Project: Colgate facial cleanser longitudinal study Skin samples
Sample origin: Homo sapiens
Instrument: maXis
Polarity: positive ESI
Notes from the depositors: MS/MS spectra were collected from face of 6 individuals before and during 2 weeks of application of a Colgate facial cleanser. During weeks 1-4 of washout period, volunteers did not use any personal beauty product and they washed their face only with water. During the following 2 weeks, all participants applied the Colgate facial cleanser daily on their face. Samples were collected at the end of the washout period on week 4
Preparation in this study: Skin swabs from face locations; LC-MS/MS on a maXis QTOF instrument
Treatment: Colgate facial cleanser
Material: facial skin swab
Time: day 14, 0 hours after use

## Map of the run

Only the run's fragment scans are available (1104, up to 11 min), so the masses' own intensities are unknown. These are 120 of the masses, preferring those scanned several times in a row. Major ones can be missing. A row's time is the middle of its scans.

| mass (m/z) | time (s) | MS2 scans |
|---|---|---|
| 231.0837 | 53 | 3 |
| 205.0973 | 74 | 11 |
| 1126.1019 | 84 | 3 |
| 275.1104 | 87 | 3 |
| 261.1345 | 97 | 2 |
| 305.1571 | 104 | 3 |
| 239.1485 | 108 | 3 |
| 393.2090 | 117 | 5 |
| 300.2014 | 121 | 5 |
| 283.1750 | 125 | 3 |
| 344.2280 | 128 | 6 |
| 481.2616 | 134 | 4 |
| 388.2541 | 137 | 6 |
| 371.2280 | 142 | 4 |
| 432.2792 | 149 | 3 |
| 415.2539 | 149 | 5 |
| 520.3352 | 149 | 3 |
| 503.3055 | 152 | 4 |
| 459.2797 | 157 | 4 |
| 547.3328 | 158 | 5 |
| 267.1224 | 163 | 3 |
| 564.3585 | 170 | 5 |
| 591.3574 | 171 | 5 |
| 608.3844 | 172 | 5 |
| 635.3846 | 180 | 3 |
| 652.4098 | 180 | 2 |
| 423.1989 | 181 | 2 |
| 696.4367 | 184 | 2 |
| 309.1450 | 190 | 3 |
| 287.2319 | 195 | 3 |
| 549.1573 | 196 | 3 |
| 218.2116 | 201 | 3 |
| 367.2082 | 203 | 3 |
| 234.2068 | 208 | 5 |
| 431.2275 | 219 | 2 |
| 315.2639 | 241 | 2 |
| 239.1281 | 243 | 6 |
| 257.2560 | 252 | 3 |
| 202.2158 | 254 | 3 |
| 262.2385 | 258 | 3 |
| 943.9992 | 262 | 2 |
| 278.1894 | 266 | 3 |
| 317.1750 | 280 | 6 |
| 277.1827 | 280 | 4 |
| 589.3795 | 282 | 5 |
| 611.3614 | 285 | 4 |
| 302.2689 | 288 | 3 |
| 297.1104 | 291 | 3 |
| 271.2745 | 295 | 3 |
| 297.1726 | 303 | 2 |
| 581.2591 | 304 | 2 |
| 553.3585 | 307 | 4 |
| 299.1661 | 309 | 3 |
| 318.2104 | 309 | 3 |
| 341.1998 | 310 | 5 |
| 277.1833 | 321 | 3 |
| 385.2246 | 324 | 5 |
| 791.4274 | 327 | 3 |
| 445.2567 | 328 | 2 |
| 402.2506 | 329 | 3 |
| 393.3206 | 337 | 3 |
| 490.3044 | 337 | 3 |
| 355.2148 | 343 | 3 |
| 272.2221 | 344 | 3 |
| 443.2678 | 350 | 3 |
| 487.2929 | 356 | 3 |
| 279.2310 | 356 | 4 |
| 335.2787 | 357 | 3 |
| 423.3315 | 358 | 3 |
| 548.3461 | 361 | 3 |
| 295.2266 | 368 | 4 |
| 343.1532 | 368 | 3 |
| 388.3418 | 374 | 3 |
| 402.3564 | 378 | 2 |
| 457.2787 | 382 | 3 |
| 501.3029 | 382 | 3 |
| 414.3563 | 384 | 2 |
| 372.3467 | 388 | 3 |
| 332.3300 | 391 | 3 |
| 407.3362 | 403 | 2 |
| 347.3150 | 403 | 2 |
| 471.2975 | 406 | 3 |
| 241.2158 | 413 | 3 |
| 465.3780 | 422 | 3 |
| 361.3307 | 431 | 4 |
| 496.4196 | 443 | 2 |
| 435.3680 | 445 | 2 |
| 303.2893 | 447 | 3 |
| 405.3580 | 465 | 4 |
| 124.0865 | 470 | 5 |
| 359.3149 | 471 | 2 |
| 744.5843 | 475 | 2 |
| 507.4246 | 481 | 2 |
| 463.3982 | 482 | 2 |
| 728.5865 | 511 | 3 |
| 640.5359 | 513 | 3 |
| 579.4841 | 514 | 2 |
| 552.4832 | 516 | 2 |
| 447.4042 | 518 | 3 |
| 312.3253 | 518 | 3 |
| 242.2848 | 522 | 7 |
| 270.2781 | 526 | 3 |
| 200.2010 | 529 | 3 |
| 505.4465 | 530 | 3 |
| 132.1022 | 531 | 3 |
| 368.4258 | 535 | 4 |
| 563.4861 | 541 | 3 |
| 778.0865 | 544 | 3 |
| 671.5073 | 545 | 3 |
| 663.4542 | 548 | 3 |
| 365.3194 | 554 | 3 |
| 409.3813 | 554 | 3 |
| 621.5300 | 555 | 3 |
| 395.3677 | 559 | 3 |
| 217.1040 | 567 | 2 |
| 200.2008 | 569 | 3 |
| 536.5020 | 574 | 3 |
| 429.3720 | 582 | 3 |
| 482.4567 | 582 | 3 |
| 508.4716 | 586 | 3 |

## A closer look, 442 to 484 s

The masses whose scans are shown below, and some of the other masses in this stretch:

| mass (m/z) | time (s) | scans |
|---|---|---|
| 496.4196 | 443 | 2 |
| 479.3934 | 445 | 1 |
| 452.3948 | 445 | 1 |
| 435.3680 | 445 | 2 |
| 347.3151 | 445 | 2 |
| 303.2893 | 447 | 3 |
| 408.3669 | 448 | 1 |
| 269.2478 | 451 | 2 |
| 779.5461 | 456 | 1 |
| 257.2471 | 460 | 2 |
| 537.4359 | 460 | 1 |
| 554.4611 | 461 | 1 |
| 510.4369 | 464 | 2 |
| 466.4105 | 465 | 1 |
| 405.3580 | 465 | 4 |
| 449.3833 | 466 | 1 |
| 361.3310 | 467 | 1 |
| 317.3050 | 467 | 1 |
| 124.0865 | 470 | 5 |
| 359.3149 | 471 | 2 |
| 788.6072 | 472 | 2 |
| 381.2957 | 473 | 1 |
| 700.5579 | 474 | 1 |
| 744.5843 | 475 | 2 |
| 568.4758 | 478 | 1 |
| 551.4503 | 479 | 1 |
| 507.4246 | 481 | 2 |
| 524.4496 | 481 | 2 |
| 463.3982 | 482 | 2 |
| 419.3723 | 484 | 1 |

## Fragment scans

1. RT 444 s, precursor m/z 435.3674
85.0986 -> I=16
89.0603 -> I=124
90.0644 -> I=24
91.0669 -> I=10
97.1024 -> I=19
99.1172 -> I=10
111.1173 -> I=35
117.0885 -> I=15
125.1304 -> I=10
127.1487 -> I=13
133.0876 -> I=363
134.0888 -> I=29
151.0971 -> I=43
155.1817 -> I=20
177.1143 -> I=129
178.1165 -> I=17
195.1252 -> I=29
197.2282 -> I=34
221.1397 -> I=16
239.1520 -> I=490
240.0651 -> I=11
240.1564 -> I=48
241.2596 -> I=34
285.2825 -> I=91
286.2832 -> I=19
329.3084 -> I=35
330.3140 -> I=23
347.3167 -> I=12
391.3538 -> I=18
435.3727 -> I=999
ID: Fragments with one fitting formula: 111.1173 C8H15+, 89.0603 C4H9O2+.

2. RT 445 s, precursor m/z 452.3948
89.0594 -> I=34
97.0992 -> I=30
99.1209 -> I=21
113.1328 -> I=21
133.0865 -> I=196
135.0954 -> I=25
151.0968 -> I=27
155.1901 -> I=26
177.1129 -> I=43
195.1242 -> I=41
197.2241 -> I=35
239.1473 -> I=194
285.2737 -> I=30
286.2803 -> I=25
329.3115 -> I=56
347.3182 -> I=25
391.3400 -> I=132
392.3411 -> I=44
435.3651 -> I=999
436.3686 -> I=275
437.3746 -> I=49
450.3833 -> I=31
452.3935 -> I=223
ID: Tentatively CCCCCCCCCCCCCCOCCOCCOCCOCCOCCO or a related isomer (C24H50O6, [M+NH4]+).
Assigned peaks: 239.1473 C10H23O6+; 391.3400 C22H47O5+ (C2H7NO lost); 435.3651 C24H51O6+ (NH3 lost); 452.3935 C24H54NO6+ precursor

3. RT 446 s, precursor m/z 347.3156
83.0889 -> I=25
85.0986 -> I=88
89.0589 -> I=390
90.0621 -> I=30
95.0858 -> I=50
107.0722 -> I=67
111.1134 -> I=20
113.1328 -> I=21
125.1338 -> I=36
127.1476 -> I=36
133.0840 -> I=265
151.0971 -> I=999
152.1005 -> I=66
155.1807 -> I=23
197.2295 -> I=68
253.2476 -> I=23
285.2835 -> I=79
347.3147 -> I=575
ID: Ion C20H43O4+, likely [M+H]+ of C20H42O4; structure open. This scan alone may not settle the call.
Assigned peaks: 95.0858 C7H11+; 151.0971 C6H15O4+; 347.3147 C20H43O4+ precursor
Structure candidates for C20H42O4 [M+H]+, most likely first: 2-[2-(2-tetradecoxyethoxy)ethoxy]ethanol, CCCCCCCCCCCCCCOCCOCCOCCO 31%; 2-[2-(2-tetradecan-2-yloxyethoxy)ethoxy]ethanol, CCCCCCCCCCCCC(C)OCCOCCOCCO 3%; 2-[2-(2-tetradecan-7-yloxyethoxy)ethoxy]ethanol, CCCCCCCC(CCCCCC)OCCOCCOCCO 3%; not listed 63%

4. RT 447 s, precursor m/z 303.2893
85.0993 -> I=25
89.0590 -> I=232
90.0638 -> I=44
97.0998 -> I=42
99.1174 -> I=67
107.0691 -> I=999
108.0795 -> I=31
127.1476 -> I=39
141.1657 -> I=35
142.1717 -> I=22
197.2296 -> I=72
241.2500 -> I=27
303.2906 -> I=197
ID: Tentatively 2-(2-tetradecoxyethoxy)ethanol, CCCCCCCCCCCCCCOCCOCCO or a related isomer (C18H38O3, [M+H]+).
Assigned peaks: 97.0998 C7H13+; 99.1174 C7H15+; 107.0691 C4H11O3+; 303.2906 C18H39O3+ precursor

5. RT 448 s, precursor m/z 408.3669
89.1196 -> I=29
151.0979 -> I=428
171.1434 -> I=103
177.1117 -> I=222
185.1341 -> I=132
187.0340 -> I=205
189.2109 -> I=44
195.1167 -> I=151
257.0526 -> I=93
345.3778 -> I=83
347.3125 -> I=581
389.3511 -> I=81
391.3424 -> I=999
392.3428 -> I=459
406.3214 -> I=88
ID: Tentatively 2-[2-[2-(2-tetradecoxyethoxy)ethoxy]ethoxy]ethanol, CCCCCCCCCCCCCCOCCOCCOCCOCCO or a related isomer (C22H46O5, [M+NH4]+).
Assigned peaks: 347.3125 C20H43O4+ (C2H7NO lost); 391.3424 C22H47O5+ (NH3 lost)

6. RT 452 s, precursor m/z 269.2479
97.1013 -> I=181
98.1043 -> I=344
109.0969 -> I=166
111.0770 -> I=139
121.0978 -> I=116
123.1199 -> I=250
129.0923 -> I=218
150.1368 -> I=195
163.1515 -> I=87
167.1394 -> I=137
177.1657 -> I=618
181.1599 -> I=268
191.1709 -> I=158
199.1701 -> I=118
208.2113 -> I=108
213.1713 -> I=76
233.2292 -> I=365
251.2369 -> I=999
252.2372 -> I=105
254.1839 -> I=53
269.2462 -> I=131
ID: Ion C17H33O2+, likely [M+H]+ of C17H32O2; structure open.

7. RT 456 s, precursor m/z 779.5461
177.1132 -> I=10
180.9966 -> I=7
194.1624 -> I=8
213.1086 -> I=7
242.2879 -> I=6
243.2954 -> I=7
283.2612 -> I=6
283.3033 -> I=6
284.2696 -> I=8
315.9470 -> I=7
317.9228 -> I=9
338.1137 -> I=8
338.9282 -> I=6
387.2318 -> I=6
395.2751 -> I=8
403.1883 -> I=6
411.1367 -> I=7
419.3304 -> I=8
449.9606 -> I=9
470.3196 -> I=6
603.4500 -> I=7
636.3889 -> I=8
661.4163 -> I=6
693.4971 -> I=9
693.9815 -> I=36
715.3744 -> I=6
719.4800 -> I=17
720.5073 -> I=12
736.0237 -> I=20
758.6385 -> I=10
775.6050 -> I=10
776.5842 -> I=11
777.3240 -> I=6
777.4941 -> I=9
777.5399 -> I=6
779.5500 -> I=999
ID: Tentative composition C39H80NaO13+. This ion alone may not settle the call.

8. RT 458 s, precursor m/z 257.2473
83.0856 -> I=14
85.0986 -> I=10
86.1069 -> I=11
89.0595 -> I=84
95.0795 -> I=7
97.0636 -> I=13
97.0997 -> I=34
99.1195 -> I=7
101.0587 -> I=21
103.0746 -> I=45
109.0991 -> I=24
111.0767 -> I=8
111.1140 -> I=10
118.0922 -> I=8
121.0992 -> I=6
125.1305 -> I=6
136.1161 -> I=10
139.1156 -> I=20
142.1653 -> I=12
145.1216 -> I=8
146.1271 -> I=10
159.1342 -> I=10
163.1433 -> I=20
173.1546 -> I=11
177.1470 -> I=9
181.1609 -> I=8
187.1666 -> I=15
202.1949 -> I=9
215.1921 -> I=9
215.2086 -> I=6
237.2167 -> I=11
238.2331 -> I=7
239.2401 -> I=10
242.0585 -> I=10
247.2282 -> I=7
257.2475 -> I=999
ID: Ion C16H33O2+, likely [M+H]+ of C16H32O2; structure open.
Assigned peaks: 83.0856 C6H11+; 97.0636 C6H9O+; 97.0997 C7H13+; 101.0587 C5H9O2+; 103.0746 C5H11O2+; 145.1216 C8H17O2+; 173.1546 C10H21O2+ (C6H12 lost); 257.2475 C16H33O2+ precursor
Structure candidates for C16H32O2 [M+H]+, most likely first: Palmitic acid, CCCCCCCCCCCCCCCC(=O)O 10%; Methyl pentadecanoate, CCCCCCCCCCCCCCC(=O)OC 9%; not listed 81%

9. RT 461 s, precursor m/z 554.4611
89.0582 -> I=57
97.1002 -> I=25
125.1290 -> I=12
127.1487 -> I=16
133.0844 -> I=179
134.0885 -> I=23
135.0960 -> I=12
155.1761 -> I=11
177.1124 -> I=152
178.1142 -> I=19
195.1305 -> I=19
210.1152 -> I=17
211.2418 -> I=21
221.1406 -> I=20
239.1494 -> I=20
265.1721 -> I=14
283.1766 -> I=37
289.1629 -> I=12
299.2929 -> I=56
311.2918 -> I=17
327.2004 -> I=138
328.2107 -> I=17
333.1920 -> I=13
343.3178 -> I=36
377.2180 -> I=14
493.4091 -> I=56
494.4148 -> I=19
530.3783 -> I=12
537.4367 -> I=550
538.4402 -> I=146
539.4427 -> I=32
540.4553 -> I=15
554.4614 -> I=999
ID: Tentatively CCCCCCCCCCCCCCCOCCOCCOCCOCCOCCOCCOCCO or a related isomer (C29H60O8, [M+NH4]+).
Assigned peaks: 97.1002 C7H13+; 299.2929 C19H39O2+; 327.2004 C14H31O8+; 493.4091 C27H57O7+ (C2H7NO lost); 537.4367 C29H61O8+ (NH3 lost); 554.4614 C29H64NO8+ precursor

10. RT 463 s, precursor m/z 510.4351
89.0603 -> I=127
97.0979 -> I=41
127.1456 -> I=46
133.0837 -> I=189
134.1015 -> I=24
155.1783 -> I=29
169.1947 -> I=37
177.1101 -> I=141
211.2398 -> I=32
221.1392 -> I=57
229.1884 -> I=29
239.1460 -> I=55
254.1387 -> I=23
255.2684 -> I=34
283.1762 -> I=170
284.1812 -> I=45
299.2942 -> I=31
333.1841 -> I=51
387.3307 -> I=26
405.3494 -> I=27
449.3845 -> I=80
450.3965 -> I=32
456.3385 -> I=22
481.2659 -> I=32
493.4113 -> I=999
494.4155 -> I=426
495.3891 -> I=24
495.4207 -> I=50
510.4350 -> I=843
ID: Tentative composition C27H60NO7+. This ion alone may not settle the call.
Assigned peaks: 283.1762 C12H27O7+; 449.3845 C25H53O6+ (C2H7NO lost); 493.4113 C27H57O7+ (NH3 lost); 510.4350 C27H60NO7+ precursor

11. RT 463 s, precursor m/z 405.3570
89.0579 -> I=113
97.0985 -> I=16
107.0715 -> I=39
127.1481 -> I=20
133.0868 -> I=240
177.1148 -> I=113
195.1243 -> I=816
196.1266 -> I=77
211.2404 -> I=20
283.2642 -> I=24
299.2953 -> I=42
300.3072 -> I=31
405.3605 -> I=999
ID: Composition C23H49O5+; not identified further. This scan alone may not settle the call.

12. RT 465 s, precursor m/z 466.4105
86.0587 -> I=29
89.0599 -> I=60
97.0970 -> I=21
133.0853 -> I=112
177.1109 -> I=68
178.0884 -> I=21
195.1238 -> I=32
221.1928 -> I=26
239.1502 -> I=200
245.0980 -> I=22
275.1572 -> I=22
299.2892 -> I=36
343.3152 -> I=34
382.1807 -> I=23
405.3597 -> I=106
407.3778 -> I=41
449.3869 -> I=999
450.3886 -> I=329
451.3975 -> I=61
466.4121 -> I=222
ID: Tentative composition C25H56NO6+. This ion alone may not settle the call.

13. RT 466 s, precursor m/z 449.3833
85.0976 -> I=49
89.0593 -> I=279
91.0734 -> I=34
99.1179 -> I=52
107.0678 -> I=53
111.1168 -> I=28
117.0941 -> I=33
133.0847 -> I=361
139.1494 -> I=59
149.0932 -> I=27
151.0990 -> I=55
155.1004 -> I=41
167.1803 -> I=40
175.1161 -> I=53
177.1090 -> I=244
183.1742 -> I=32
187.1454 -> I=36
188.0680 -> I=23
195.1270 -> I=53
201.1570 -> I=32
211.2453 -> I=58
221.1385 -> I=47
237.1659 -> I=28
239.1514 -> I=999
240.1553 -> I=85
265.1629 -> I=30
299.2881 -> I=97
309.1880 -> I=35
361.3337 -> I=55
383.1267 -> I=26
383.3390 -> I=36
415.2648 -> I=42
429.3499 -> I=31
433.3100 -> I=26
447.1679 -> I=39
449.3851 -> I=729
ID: Tentative composition C25H53O6+. This scan alone may not settle the call.

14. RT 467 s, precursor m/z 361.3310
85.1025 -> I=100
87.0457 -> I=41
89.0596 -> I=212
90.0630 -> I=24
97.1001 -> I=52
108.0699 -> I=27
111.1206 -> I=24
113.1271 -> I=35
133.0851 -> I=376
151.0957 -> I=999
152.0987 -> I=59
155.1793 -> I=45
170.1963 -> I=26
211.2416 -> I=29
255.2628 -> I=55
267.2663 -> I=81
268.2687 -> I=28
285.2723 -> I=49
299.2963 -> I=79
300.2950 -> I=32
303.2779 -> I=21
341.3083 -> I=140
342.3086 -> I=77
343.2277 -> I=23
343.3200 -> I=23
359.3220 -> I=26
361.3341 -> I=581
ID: Fragments with one fitting formula: 97.1001 C7H13+, 89.0596 C4H9O2+.

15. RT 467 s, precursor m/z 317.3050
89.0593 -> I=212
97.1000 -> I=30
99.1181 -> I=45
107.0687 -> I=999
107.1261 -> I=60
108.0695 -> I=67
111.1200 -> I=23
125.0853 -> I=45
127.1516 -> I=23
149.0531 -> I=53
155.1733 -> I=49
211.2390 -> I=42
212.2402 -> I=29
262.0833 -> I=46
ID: Tentative composition C19H41O3+. This scan alone may not settle the call. Some main peaks are unassigned, so the spectrum may be mixed.

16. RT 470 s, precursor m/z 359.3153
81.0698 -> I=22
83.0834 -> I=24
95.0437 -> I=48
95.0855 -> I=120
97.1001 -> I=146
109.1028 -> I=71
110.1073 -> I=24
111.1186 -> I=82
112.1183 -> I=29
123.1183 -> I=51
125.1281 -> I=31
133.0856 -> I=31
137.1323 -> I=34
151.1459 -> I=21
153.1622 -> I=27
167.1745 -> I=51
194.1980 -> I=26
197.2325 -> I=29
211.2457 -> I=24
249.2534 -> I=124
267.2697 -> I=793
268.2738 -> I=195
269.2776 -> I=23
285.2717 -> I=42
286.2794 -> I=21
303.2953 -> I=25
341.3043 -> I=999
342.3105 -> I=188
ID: Likely the lipid MG 18:0 (C21H42O4, [M+H]+).
Assigned peaks: 95.0855 C7H11+; 97.1001 C7H13+; 267.2697 C18H35O+ (C3H8O3 lost); 341.3043 C21H41O3+ (H2O lost)

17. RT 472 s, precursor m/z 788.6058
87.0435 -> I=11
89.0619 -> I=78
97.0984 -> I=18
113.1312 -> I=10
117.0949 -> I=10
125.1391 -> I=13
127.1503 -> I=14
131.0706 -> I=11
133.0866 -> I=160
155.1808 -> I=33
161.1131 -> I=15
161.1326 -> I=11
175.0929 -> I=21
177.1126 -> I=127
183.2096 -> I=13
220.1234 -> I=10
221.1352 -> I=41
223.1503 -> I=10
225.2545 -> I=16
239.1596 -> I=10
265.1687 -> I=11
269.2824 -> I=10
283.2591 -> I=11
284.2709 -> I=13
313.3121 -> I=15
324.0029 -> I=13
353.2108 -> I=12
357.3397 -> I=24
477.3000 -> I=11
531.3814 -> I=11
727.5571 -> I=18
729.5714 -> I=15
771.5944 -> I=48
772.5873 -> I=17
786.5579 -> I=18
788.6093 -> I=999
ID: Ion C40H86NO13+, likely [M+NH4]+ of C40H82O13; structure open.
Assigned peaks: 87.0435 C4H7O2+; 113.1312 C8H17+; 131.0706 C6H11O3+; 133.0866 C6H13O3+; 161.1326 C12H17+; 177.1126 C8H17O4+; 183.2096 C13H27+; 269.2824 C18H37O+; 313.3121 C20H41O2+; 353.2108 C23H29O3+; 727.5571 C38H79O12+ (C2H7NO lost); 788.6093 C40H86NO13+ precursor
Structure candidates for C40H82O13 [M+NH4]+, most likely first: CCCCCCCCCCCCCCCCOCCOCCOCCOCCOCCOCCOCCOCCOCCOCCOCCOCCO 38%; not listed 62%

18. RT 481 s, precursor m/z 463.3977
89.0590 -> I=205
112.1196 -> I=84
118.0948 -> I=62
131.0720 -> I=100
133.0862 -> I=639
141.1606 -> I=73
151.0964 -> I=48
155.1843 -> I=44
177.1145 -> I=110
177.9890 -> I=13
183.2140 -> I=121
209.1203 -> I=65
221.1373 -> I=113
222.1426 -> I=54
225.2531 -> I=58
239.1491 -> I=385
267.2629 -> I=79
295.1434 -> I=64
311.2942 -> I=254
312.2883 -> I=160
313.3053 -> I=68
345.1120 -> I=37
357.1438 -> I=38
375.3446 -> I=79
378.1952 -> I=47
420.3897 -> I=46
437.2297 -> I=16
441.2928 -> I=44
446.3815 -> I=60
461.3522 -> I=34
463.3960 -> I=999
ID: Ion C26H55O6+, likely [M+H]+ of C26H54O6; structure open.
Assigned peaks: 151.0964 C6H15O4+; 239.1491 C10H23O6+; 375.3446 C22H47O4+ (C4H8O2 lost); 463.3960 C26H55O6+ precursor

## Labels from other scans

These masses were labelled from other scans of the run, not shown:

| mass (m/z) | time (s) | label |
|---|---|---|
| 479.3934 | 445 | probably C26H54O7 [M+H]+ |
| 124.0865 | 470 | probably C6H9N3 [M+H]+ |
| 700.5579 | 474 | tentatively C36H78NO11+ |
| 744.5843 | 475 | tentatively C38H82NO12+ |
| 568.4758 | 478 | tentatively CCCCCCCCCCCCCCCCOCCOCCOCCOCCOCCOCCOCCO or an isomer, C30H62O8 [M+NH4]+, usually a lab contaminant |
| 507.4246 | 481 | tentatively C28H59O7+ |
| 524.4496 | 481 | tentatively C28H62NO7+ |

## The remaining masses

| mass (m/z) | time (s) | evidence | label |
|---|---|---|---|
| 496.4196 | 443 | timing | probably [M+NH4]+ of the molecule that gives 479.3934 (C26H54O7) |
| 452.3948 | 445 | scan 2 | tentatively CCCCCCCCCCCCCCOCCOCCOCCOCCOCCO or an isomer, C24H50O6 [M+NH4]+, usually a lab contaminant |
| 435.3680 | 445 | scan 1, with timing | probably [M+H]+ of the molecule that gives 452.3948 (tentatively CCCCCCCCCCCCCCOCCOCCOCCOCCOCCO or an isomer), usually a lab contaminant |
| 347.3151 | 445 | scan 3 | probably C20H42O4 [M+H]+ |
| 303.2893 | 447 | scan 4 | tentatively 2-(2-tetradecoxyethoxy)ethanol or an isomer, C18H38O3 [M+H]+, usually a lab contaminant |
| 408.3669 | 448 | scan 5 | tentatively 2-[2-[2-(2-tetradecoxyethoxy)ethoxy]ethoxy]ethanol or an isomer, C22H46O5 [M+NH4]+, usually a lab contaminant |
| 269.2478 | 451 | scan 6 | probably C17H32O2 [M+H]+ |
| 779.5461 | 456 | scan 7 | tentatively C39H80NaO13+ |
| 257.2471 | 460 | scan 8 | probably C16H32O2 [M+H]+ |
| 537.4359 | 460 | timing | probably [M+H]+ of the molecule that gives 554.4611 (tentatively CCCCCCCCCCCCCCCOCCOCCOCCOCCOCCOCCOCCO or an isomer), usually a lab contaminant |
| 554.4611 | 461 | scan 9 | tentatively CCCCCCCCCCCCCCCOCCOCCOCCOCCOCCOCCOCCO or an isomer, C29H60O8 [M+NH4]+, usually a lab contaminant |
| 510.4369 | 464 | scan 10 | tentatively C27H60NO7+ |
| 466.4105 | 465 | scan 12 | tentatively C25H56NO6+ |
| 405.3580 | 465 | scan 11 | probably C23H49O5+ |
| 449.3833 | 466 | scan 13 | tentatively C25H53O6+ |
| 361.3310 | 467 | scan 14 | not assigned |
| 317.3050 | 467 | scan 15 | tentatively C19H41O3+ (the spectrum may be mixed) |
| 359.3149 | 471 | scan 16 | likely MG 18:0, C21H42O4 [M+H]+ |
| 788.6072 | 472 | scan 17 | probably C40H82O13 [M+NH4]+ |
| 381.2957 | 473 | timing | probably [M+Na]+ of the molecule that gives 359.3149 (likely MG 18:0) |
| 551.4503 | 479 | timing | probably [M+H]+ of the molecule that gives 568.4758 (tentatively CCCCCCCCCCCCCCCCOCCOCCOCCOCCOCCOCCOCCO or an isomer), usually a lab contaminant |
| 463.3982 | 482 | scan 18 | probably C26H54O6 [M+H]+ |
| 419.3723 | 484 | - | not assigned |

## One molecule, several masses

- At 445 s, 2 masses probably come from one molecule, C26H54O7: 479.3934 [M+H]+ and 496.4196 [M+NH4]+.
- At 445 s, 2 masses probably come from one molecule, tentatively CCCCCCCCCCCCCCOCCOCCOCCOCCOCCO or an isomer (C24H50O6), usually a lab contaminant: 452.3948 [M+NH4]+ and 435.3680 [M+H]+.
- At 461 s, 2 masses probably come from one molecule, tentatively CCCCCCCCCCCCCCCOCCOCCOCCOCCOCCOCCOCCO or an isomer (C29H60O8), usually a lab contaminant: 554.4611 [M+NH4]+ and 537.4359 [M+H]+.
- At 471 s, 2 masses probably come from one molecule, likely MG 18:0 (C21H42O4): 359.3149 [M+H]+ and 381.2957 [M+Na]+.
- At 478 s, 2 masses probably come from one molecule, tentatively CCCCCCCCCCCCCCCCOCCOCCOCCOCCOCCOCCOCCO or an isomer (C30H62O8), usually a lab contaminant: 568.4758 [M+NH4]+ and 551.4503 [M+H]+.